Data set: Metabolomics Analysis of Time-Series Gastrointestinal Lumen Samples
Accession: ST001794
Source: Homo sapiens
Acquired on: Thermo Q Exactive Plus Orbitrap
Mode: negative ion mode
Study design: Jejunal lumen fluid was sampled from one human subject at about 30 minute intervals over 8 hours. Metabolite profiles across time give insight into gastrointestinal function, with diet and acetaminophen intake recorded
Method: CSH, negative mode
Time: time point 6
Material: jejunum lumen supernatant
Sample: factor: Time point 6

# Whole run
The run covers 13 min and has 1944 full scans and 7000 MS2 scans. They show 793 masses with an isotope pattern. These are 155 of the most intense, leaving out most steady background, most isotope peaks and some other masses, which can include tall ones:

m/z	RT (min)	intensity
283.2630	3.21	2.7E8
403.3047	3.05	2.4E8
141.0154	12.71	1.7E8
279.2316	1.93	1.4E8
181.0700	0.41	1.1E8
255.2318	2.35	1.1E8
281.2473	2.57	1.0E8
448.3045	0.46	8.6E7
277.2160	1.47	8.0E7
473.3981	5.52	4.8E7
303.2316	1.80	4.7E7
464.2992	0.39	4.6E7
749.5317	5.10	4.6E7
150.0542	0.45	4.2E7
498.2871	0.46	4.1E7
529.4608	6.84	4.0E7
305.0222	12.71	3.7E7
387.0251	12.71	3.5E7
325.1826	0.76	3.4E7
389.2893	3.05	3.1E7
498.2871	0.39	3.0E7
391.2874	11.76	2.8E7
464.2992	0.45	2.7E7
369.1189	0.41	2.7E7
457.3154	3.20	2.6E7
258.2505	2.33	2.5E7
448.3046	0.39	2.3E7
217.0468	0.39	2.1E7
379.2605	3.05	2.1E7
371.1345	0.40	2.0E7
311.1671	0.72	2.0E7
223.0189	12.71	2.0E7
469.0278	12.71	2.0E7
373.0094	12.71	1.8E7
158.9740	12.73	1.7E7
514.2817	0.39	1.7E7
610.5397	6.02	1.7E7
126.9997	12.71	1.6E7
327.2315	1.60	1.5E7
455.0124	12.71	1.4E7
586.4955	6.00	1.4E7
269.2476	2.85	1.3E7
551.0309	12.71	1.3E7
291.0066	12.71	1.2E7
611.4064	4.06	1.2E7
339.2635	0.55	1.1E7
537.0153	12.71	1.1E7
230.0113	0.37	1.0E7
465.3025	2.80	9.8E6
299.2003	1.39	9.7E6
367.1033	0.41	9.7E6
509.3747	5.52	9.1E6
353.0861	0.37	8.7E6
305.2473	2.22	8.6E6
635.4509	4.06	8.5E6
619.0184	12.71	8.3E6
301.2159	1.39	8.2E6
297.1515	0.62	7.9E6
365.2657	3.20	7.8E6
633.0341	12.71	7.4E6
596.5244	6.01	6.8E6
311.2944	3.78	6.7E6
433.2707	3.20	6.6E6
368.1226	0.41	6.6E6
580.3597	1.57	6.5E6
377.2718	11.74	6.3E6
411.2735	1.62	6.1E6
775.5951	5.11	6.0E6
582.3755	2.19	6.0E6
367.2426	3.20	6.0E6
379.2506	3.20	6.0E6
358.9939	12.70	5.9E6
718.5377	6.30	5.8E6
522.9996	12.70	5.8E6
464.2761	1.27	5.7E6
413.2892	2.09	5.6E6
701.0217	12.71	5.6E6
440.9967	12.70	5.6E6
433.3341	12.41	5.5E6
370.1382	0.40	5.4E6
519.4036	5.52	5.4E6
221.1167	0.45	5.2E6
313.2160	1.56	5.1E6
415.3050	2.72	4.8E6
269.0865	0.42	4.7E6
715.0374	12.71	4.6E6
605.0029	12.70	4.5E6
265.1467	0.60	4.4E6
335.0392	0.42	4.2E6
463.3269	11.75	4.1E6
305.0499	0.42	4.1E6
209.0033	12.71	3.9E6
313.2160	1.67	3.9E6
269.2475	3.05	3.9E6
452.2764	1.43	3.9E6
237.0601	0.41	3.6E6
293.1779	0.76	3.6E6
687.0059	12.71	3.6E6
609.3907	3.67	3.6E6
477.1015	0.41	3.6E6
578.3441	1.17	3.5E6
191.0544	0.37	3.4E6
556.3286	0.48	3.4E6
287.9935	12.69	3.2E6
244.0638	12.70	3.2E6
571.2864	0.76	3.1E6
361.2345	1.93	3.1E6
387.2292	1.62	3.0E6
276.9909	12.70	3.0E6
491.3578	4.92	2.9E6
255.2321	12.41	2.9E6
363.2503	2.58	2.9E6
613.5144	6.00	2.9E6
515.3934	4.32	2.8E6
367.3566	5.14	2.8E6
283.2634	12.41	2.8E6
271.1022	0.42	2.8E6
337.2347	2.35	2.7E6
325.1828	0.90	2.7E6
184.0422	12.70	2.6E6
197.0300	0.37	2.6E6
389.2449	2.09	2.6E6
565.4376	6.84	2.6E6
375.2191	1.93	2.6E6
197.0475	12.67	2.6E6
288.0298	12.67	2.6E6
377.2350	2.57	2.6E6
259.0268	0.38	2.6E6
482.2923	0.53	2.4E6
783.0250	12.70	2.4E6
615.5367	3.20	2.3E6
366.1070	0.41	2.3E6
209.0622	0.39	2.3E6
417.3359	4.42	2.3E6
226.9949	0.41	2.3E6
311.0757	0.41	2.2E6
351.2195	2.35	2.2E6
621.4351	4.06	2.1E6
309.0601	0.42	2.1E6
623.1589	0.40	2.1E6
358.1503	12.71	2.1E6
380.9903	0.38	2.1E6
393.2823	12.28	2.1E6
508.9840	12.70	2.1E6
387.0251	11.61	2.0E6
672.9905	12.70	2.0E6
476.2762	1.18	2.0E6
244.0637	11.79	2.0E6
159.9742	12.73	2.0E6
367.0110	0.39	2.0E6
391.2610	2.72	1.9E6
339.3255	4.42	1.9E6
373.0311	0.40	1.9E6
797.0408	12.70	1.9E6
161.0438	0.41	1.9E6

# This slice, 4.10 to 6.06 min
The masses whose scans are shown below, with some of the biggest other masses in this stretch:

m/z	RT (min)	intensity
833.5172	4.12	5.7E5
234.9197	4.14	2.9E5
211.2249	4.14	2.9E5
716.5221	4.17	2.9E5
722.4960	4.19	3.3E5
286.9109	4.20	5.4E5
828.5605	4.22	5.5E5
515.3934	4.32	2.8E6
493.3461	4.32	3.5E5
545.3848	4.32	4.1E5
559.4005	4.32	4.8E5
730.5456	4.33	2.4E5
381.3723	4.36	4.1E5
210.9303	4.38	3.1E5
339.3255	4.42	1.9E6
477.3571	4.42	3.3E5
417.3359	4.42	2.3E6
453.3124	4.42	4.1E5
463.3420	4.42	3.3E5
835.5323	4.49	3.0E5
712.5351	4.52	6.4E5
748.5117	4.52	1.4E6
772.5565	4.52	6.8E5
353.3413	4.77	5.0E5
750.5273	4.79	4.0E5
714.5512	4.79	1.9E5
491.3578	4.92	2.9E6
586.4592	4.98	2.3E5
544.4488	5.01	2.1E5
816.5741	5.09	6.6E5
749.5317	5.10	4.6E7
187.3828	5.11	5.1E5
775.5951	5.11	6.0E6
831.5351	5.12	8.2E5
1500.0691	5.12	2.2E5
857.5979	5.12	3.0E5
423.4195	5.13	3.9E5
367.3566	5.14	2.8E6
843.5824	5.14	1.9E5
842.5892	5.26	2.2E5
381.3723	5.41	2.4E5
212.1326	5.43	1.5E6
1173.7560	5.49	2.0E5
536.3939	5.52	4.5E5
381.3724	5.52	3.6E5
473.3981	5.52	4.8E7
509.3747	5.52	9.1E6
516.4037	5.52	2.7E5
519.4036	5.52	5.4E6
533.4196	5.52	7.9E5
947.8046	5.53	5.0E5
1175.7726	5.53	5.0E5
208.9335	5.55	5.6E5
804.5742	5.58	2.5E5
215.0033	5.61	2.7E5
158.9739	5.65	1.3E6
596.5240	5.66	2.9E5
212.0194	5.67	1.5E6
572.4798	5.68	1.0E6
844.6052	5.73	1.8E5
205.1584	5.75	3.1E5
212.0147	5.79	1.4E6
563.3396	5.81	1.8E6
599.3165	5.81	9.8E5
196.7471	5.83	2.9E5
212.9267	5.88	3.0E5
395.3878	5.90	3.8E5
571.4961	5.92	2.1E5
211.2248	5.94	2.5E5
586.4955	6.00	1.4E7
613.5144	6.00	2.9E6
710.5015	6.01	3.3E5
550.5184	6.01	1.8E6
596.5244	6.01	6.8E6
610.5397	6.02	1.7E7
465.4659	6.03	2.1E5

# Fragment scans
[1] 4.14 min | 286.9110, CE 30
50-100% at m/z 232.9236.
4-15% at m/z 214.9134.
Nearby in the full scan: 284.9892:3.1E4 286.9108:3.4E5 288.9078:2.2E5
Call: Reads as inorganic or metal-containing ion. A better scan would help confirm this.

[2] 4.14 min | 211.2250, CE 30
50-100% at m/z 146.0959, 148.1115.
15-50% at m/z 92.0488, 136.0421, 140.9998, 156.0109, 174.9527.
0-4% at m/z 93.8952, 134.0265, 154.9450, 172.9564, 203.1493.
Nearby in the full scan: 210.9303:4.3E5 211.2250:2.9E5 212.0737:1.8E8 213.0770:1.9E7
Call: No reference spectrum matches. Formula: undetermined. The spectrum may be mixed.

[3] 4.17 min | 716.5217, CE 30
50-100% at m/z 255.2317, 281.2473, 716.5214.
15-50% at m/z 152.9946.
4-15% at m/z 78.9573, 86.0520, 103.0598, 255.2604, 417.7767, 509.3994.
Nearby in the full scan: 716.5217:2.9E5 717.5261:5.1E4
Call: Likely formula C39H76NO8P ([M-H]-, ion C39H75NO8P-). Likely class: Glycerophospholipids.
Ranked candidates for C39H76NO8P [M-H]-: LNAPE 16:0/N-18:1, CCCCCCCCC=CCCCCCCCC(=O)NCCOP(=O)(O)OCC(O)COC(=O)CCCCCCCCCCCCCCC (24%); CCCCCCC=CCCCCCCCCCC(=O)OCC(O)COP(=O)(O)OCCNC(=O)CCCCCCCCCCCCCCC (3%); other (73%)
Peak formulas, by exact mass: m/z 152.9946 C3H6O5P-; m/z 255.2317 C16H31O2-; m/z 281.2473 C18H33O2-; m/z 716.5214 C39H75NO8P- (precursor)

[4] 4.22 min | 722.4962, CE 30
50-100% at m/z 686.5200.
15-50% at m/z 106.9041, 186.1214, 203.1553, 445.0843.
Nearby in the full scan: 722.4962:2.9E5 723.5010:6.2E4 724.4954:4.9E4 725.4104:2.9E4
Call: Likely the lipid HexCer 32:1;O3 (C38H73NO9, [M+Cl]-). This ion alone may not settle the call.
Peak formulas, by exact mass: m/z 203.1553 C12H24Cl-; m/z 686.5200 C38H72NO9- loss of HCl

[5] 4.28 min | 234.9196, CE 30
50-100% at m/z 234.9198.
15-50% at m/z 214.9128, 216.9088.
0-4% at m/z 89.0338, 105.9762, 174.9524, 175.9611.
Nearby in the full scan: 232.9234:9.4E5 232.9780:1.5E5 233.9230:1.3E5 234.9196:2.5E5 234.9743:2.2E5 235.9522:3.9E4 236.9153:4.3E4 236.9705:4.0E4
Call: Reads as inorganic or metal-containing ion. A better scan would help confirm this.

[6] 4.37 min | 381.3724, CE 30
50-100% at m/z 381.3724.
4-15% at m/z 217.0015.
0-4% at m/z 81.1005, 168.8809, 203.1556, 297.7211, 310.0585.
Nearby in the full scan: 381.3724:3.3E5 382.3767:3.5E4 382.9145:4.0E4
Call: Ion formula probably C25H49O2-.

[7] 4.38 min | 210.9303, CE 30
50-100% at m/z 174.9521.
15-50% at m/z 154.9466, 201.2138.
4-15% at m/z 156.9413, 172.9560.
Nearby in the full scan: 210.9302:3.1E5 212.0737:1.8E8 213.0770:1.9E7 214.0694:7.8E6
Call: Reads as inorganic or metal-containing ion.

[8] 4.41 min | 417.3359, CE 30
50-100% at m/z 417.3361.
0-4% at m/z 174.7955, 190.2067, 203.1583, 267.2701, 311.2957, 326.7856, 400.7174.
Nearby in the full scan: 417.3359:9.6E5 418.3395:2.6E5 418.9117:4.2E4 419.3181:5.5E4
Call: Ion formula probably C27H45O3-.

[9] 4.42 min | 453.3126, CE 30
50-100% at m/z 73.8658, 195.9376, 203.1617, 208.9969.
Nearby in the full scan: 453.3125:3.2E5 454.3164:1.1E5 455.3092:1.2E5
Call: Comes out with scan 8, and together they fit one molecule, C27H46O3, as [M-H]- there and [M+Cl]- here. The ion is then C27H46ClO3-.

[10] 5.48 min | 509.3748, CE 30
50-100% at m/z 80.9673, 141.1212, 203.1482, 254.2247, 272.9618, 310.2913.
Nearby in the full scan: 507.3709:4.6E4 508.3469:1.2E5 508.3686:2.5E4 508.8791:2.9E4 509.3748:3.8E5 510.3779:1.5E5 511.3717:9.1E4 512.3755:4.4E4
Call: Ion formula probably C31H54ClO3-. This ion alone may not settle the call. Much of the strong signal is not assigned to this ion.

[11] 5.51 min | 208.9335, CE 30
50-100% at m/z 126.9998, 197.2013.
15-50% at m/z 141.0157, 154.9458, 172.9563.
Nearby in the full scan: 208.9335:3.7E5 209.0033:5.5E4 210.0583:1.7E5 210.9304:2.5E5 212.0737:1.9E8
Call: Reads as inorganic or metal-containing ion. A better scan would help confirm this.

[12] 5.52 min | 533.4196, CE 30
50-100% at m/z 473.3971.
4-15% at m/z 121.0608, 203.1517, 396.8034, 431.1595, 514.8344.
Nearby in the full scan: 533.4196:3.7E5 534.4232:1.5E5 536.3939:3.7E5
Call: Elutes with scan 10, and together they fit one molecule, C31H54O3, as [M+Cl]- there and [M+CH3COO]- here. That would make the ion C33H57O5-.
Peak formulas, by exact mass: m/z 473.3971 C31H53O3- loss of C2H4O2

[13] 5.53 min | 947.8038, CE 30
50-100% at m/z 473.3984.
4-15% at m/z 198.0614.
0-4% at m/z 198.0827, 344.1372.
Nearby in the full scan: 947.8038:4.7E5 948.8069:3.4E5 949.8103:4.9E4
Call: Elutes with scan 10, and together they fit one molecule, C31H54O3, as [M+Cl]- there and [2M-H]- here. That would make the ion C62H107O6-.
Peak formulas, by exact mass: m/z 473.3984 C31H53O3-

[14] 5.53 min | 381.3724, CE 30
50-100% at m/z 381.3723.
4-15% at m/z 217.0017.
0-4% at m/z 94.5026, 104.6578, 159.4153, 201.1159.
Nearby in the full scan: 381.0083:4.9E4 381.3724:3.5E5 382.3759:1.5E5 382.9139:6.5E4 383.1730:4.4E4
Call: Ion formula probably C25H49O2-. A better scan would help confirm this.

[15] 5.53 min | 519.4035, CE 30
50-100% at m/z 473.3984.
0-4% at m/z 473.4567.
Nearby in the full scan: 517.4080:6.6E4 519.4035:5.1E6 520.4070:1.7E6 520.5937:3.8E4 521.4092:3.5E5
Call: Comes out with scan 10, and together they fit one molecule, C31H54O3, as [M+Cl]- there and [M+HCOO]- here. That would make the ion C32H55O5-.
Peak formulas, by exact mass: m/z 473.3984 C31H53O3- loss of CH2O2

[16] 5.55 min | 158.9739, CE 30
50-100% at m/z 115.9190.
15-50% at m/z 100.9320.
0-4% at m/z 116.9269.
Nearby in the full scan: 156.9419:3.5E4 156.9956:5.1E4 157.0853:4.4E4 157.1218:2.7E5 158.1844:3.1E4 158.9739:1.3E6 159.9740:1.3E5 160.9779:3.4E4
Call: Reads as inorganic or metal-containing ion.

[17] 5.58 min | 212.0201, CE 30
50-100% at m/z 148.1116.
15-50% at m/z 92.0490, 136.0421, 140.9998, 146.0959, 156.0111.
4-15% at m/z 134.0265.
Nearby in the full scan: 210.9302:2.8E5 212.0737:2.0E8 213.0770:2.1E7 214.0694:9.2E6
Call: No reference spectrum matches. Formula: undetermined. The spectrum may be mixed.

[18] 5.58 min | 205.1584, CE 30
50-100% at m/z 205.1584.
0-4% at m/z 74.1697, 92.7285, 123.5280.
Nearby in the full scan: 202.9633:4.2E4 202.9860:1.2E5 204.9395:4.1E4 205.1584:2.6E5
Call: Ion formula C14H21O-; adduct and structure open. Possibly formed in the source.

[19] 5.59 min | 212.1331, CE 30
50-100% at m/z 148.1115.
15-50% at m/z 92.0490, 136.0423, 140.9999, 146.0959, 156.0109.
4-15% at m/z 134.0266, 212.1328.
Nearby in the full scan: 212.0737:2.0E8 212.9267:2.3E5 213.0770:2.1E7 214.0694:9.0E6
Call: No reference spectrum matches. Formula: undetermined. The spectrum may be mixed.

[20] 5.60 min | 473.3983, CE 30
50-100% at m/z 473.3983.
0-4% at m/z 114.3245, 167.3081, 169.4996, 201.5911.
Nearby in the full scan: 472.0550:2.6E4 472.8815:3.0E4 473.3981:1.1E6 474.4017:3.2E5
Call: Appears at about the same time as scan 10, and the two masses fit one molecule, C31H54O3, as [M+Cl]- there and [M-H]- here. That would make the ion C31H53O3-.

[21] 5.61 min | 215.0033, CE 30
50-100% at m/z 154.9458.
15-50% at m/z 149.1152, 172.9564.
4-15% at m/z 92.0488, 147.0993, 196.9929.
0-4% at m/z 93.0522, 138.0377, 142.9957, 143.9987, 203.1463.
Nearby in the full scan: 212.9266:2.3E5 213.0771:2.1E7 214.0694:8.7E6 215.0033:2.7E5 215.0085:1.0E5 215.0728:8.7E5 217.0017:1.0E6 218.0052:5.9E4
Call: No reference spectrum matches. Formula: undetermined. The spectrum may be mixed.

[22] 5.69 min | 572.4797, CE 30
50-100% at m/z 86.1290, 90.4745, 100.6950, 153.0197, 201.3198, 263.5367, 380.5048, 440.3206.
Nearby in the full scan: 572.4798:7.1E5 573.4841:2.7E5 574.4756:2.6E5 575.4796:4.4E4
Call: Ion formula probably C34H67ClNO3-. This ion alone may not settle the call. Much of the strong signal is not assigned to this ion.

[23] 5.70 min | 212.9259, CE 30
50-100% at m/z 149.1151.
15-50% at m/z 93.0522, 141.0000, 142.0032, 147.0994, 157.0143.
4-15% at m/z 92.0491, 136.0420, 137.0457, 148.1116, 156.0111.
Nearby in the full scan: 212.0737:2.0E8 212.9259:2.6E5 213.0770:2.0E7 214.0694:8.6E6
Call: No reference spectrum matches. Formula: undetermined. The spectrum may be mixed.

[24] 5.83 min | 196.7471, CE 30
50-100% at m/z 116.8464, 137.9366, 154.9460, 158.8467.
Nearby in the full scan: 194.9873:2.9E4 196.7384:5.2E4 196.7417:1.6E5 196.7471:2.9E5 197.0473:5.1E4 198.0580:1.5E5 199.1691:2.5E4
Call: Reads as inorganic or metal-containing ion.

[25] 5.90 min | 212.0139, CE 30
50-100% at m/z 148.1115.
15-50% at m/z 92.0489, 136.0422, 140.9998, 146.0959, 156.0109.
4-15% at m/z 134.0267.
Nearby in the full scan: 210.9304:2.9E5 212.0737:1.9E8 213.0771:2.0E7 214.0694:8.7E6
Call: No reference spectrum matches. Formula: undetermined. The spectrum may be mixed.

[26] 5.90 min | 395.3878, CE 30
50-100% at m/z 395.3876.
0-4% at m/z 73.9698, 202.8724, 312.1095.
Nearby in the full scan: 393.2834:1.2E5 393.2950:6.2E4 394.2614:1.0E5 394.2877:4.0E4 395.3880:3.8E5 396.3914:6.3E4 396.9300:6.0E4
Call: Ion formula probably C26H51O2-.

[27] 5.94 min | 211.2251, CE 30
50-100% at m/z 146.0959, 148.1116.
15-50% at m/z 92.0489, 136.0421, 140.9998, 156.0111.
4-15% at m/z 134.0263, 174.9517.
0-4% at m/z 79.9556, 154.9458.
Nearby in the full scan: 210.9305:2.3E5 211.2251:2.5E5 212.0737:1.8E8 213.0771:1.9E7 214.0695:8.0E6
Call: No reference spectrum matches. Formula: undetermined. The spectrum may be mixed.

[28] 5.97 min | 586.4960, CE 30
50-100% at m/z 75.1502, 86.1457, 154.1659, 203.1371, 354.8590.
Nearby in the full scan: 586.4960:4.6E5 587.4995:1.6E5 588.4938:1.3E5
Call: Ion formula C35H69ClNO3-; adduct and structure open. This ion alone may not settle the call. Much of the strong signal is not assigned to this ion.

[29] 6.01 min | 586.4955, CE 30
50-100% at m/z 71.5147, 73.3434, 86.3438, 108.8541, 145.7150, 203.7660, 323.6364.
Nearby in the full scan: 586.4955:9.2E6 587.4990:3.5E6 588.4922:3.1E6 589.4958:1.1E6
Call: Ion formula C35H69ClNO3-; adduct and structure open. This ion alone may not settle the call. Much of the strong signal is not assigned to this ion.

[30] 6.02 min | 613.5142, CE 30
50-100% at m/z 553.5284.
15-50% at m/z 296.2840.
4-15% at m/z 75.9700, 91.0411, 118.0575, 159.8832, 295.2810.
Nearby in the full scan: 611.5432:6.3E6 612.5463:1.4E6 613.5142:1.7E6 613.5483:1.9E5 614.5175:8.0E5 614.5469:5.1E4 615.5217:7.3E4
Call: Elutes with scan 28, and together they fit one molecule, C35H69NO3, as [M+Cl]- there and [M+NO3]- here. Going by this scan only: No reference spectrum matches. Ranked ion formulas (unconfirmed): C35H69N2O6-, score 0.09.

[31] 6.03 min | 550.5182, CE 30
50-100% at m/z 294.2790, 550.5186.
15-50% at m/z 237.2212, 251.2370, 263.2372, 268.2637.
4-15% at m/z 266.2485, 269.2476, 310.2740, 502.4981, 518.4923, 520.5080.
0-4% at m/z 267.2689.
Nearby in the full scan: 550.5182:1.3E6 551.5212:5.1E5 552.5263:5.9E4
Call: Appears at about the same time as scan 28, and the two masses fit one molecule, C35H69NO3, as [M+Cl]- there and [M-H]- here. Cer 35:1;O2, C35H69NO3, [M-H]- (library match). Compound class: ceramide.
Peak formulas, by exact mass: m/z 237.2212 C16H29O-; m/z 251.2370 C17H31O-; m/z 263.2372 C18H31O-; m/z 268.2637 C17H34NO-; m/z 269.2476 C17H33O2-; m/z 294.2790 C19H36NO-; m/z 310.2740 C19H36NO2-; m/z 502.4981 C34H64NO- loss of CH4O2; m/z 518.4923 C34H64NO2- loss of CH4O; m/z 520.5080 C34H66NO2- loss of CH2O; m/z 550.5186 C35H68NO3- (precursor)

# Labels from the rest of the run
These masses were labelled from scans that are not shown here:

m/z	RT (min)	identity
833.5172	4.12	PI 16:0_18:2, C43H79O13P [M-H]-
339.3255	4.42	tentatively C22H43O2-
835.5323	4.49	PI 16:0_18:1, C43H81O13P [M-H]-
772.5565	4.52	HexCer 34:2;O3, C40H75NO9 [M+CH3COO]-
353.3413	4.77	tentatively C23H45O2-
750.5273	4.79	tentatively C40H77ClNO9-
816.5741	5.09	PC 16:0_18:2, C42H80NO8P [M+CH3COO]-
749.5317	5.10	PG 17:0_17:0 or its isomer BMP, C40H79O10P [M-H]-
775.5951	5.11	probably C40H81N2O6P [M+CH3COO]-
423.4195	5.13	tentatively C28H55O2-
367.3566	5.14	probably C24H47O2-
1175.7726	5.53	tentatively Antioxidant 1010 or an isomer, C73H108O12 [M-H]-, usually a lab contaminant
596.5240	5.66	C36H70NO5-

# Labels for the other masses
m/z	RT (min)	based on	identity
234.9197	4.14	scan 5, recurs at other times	probably an inorganic or metal-containing ion (perhaps background, or a peak's tail)
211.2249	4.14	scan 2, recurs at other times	unlabelled (perhaps background, or a peak's tail)
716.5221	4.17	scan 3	probably C39H76NO8P [M-H]-
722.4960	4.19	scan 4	likely HexCer 32:1;O3, C38H73NO9 [M+Cl]-
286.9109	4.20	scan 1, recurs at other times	probably an inorganic or metal-containing ion (perhaps background, or a peak's tail)
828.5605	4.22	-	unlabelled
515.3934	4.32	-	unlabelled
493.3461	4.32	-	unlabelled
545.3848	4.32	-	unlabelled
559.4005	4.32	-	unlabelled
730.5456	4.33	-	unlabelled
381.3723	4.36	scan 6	tentatively C25H49O2-
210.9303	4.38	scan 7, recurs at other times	probably an inorganic or metal-containing ion (perhaps background, or a peak's tail)
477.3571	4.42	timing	probably [M+CH3COO]- of the molecule that gives 417.3359 (tentatively C27H46O3)
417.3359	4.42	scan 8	tentatively C27H45O3-, which with 463.3420, 477.3571 and 453.3124 fits [M-H]- of C27H46O3
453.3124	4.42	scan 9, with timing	probably [M+Cl]- of the molecule that gives 417.3359 (tentatively C27H46O3)
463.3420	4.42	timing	probably [M+HCOO]- of the molecule that gives 417.3359 (tentatively C27H46O3)
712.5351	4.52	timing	probably [M-H]- of the molecule that gives 772.5565 (HexCer 34:2;O3)
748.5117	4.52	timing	probably [M+Cl]- of the molecule that gives 772.5565 (HexCer 34:2;O3)
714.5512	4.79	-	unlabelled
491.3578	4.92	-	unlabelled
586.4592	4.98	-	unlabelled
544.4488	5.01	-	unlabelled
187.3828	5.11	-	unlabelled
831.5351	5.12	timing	probably [M-H+CH3COONa]- of the molecule that gives 749.5317 (PG 17:0_17:0 or its isomer BMP)
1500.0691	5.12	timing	probably [2M-H]- of the molecule that gives 749.5317 (PG 17:0_17:0 or its isomer BMP)
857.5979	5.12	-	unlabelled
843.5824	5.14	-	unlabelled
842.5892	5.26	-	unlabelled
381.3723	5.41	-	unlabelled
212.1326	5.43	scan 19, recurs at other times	unlabelled (perhaps background, or a peak's tail)
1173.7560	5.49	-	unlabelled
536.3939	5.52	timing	probably [M+NO3]- of the molecule that gives 473.3981 (tentatively C31H54O3)
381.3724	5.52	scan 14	tentatively C25H49O2-
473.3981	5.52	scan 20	tentatively C31H53O3-, which with 519.4036, 533.4196, 509.3747, 536.3939 and 947.8046 fits [M-H]- of C31H54O3
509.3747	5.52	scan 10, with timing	probably [M+Cl]- of the molecule that gives 473.3981 (tentatively C31H54O3)
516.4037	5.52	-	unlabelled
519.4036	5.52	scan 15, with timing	probably [M+HCOO]- of the molecule that gives 473.3981 (tentatively C31H54O3)
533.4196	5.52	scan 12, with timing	probably [M+CH3COO]- of the molecule that gives 473.3981 (tentatively C31H54O3)
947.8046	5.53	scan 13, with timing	probably [2M-H]- of the molecule that gives 473.3981 (tentatively C31H54O3)
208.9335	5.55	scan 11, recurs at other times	probably an inorganic or metal-containing ion (perhaps background, or a peak's tail)
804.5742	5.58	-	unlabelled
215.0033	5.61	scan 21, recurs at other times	unlabelled (perhaps background, or a peak's tail)
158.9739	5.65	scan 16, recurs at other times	probably an inorganic or metal-containing ion (perhaps background, or a peak's tail)
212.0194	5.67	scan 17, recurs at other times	unlabelled (perhaps background, or a peak's tail)
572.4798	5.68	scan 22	tentatively C34H67ClNO3- (the spectrum may be mixed)
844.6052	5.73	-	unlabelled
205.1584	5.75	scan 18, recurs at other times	probably C14H21O- (perhaps background, or a peak's tail)
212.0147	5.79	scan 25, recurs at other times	unlabelled (perhaps background, or a peak's tail)
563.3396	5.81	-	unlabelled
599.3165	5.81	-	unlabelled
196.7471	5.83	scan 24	probably an inorganic or metal-containing ion
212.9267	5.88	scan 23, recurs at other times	unlabelled (perhaps background, or a peak's tail)
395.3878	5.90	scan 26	tentatively C26H51O2-
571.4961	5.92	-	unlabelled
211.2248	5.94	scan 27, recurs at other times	unlabelled (perhaps background, or a peak's tail)
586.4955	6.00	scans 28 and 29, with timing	probably [M+Cl]- of the molecule that gives 550.5184 (putatively Cer 35:1;O2)
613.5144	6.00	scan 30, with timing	probably [M+NO3]- of the molecule that gives 550.5184 (putatively Cer 35:1;O2)
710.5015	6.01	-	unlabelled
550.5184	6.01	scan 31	putatively Cer 35:1;O2, C35H69NO3 [M-H]-
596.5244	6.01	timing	probably [M+HCOO]- of the molecule that gives 550.5184 (putatively Cer 35:1;O2)
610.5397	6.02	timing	probably [M+CH3COO]- of the molecule that gives 550.5184 (putatively Cer 35:1;O2)
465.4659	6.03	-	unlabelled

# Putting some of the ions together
- At 4.42 min, 4 masses probably come from one molecule, C27H46O3: 417.3359 [M-H]-, 463.3420 [M+HCOO]-, 477.3571 [M+CH3COO]- and 453.3124 [M+Cl]-.
- At 4.52 min, 3 masses probably come from one molecule, HexCer 34:2;O3 (C40H75NO9): 772.5565 [M+CH3COO]-, 712.5351 [M-H]- and 748.5117 [M+Cl]-.
- At 5.10 min, 3 masses probably come from one molecule, PG 17:0_17:0 or its isomer BMP (C40H79O10P): 749.5317 [M-H]-, 831.5351 [M-H+CH3COONa]- and 1500.0691 [2M-H]-.
- At 5.52 min, 6 masses probably come from one molecule, C31H54O3: 473.3981 [M-H]-, 519.4036 [M+HCOO]-, 533.4196 [M+CH3COO]-, 509.3747 [M+Cl]-, 536.3939 [M+NO3]- and 947.8046 [2M-H]-.
- At 6.01 min, 5 masses probably come from one molecule, putatively Cer 35:1;O2 (C35H69NO3): 550.5184 [M-H]-, 596.5244 [M+HCOO]-, 610.5397 [M+CH3COO]-, 586.4955 [M+Cl]- and 613.5144 [M+NO3]-.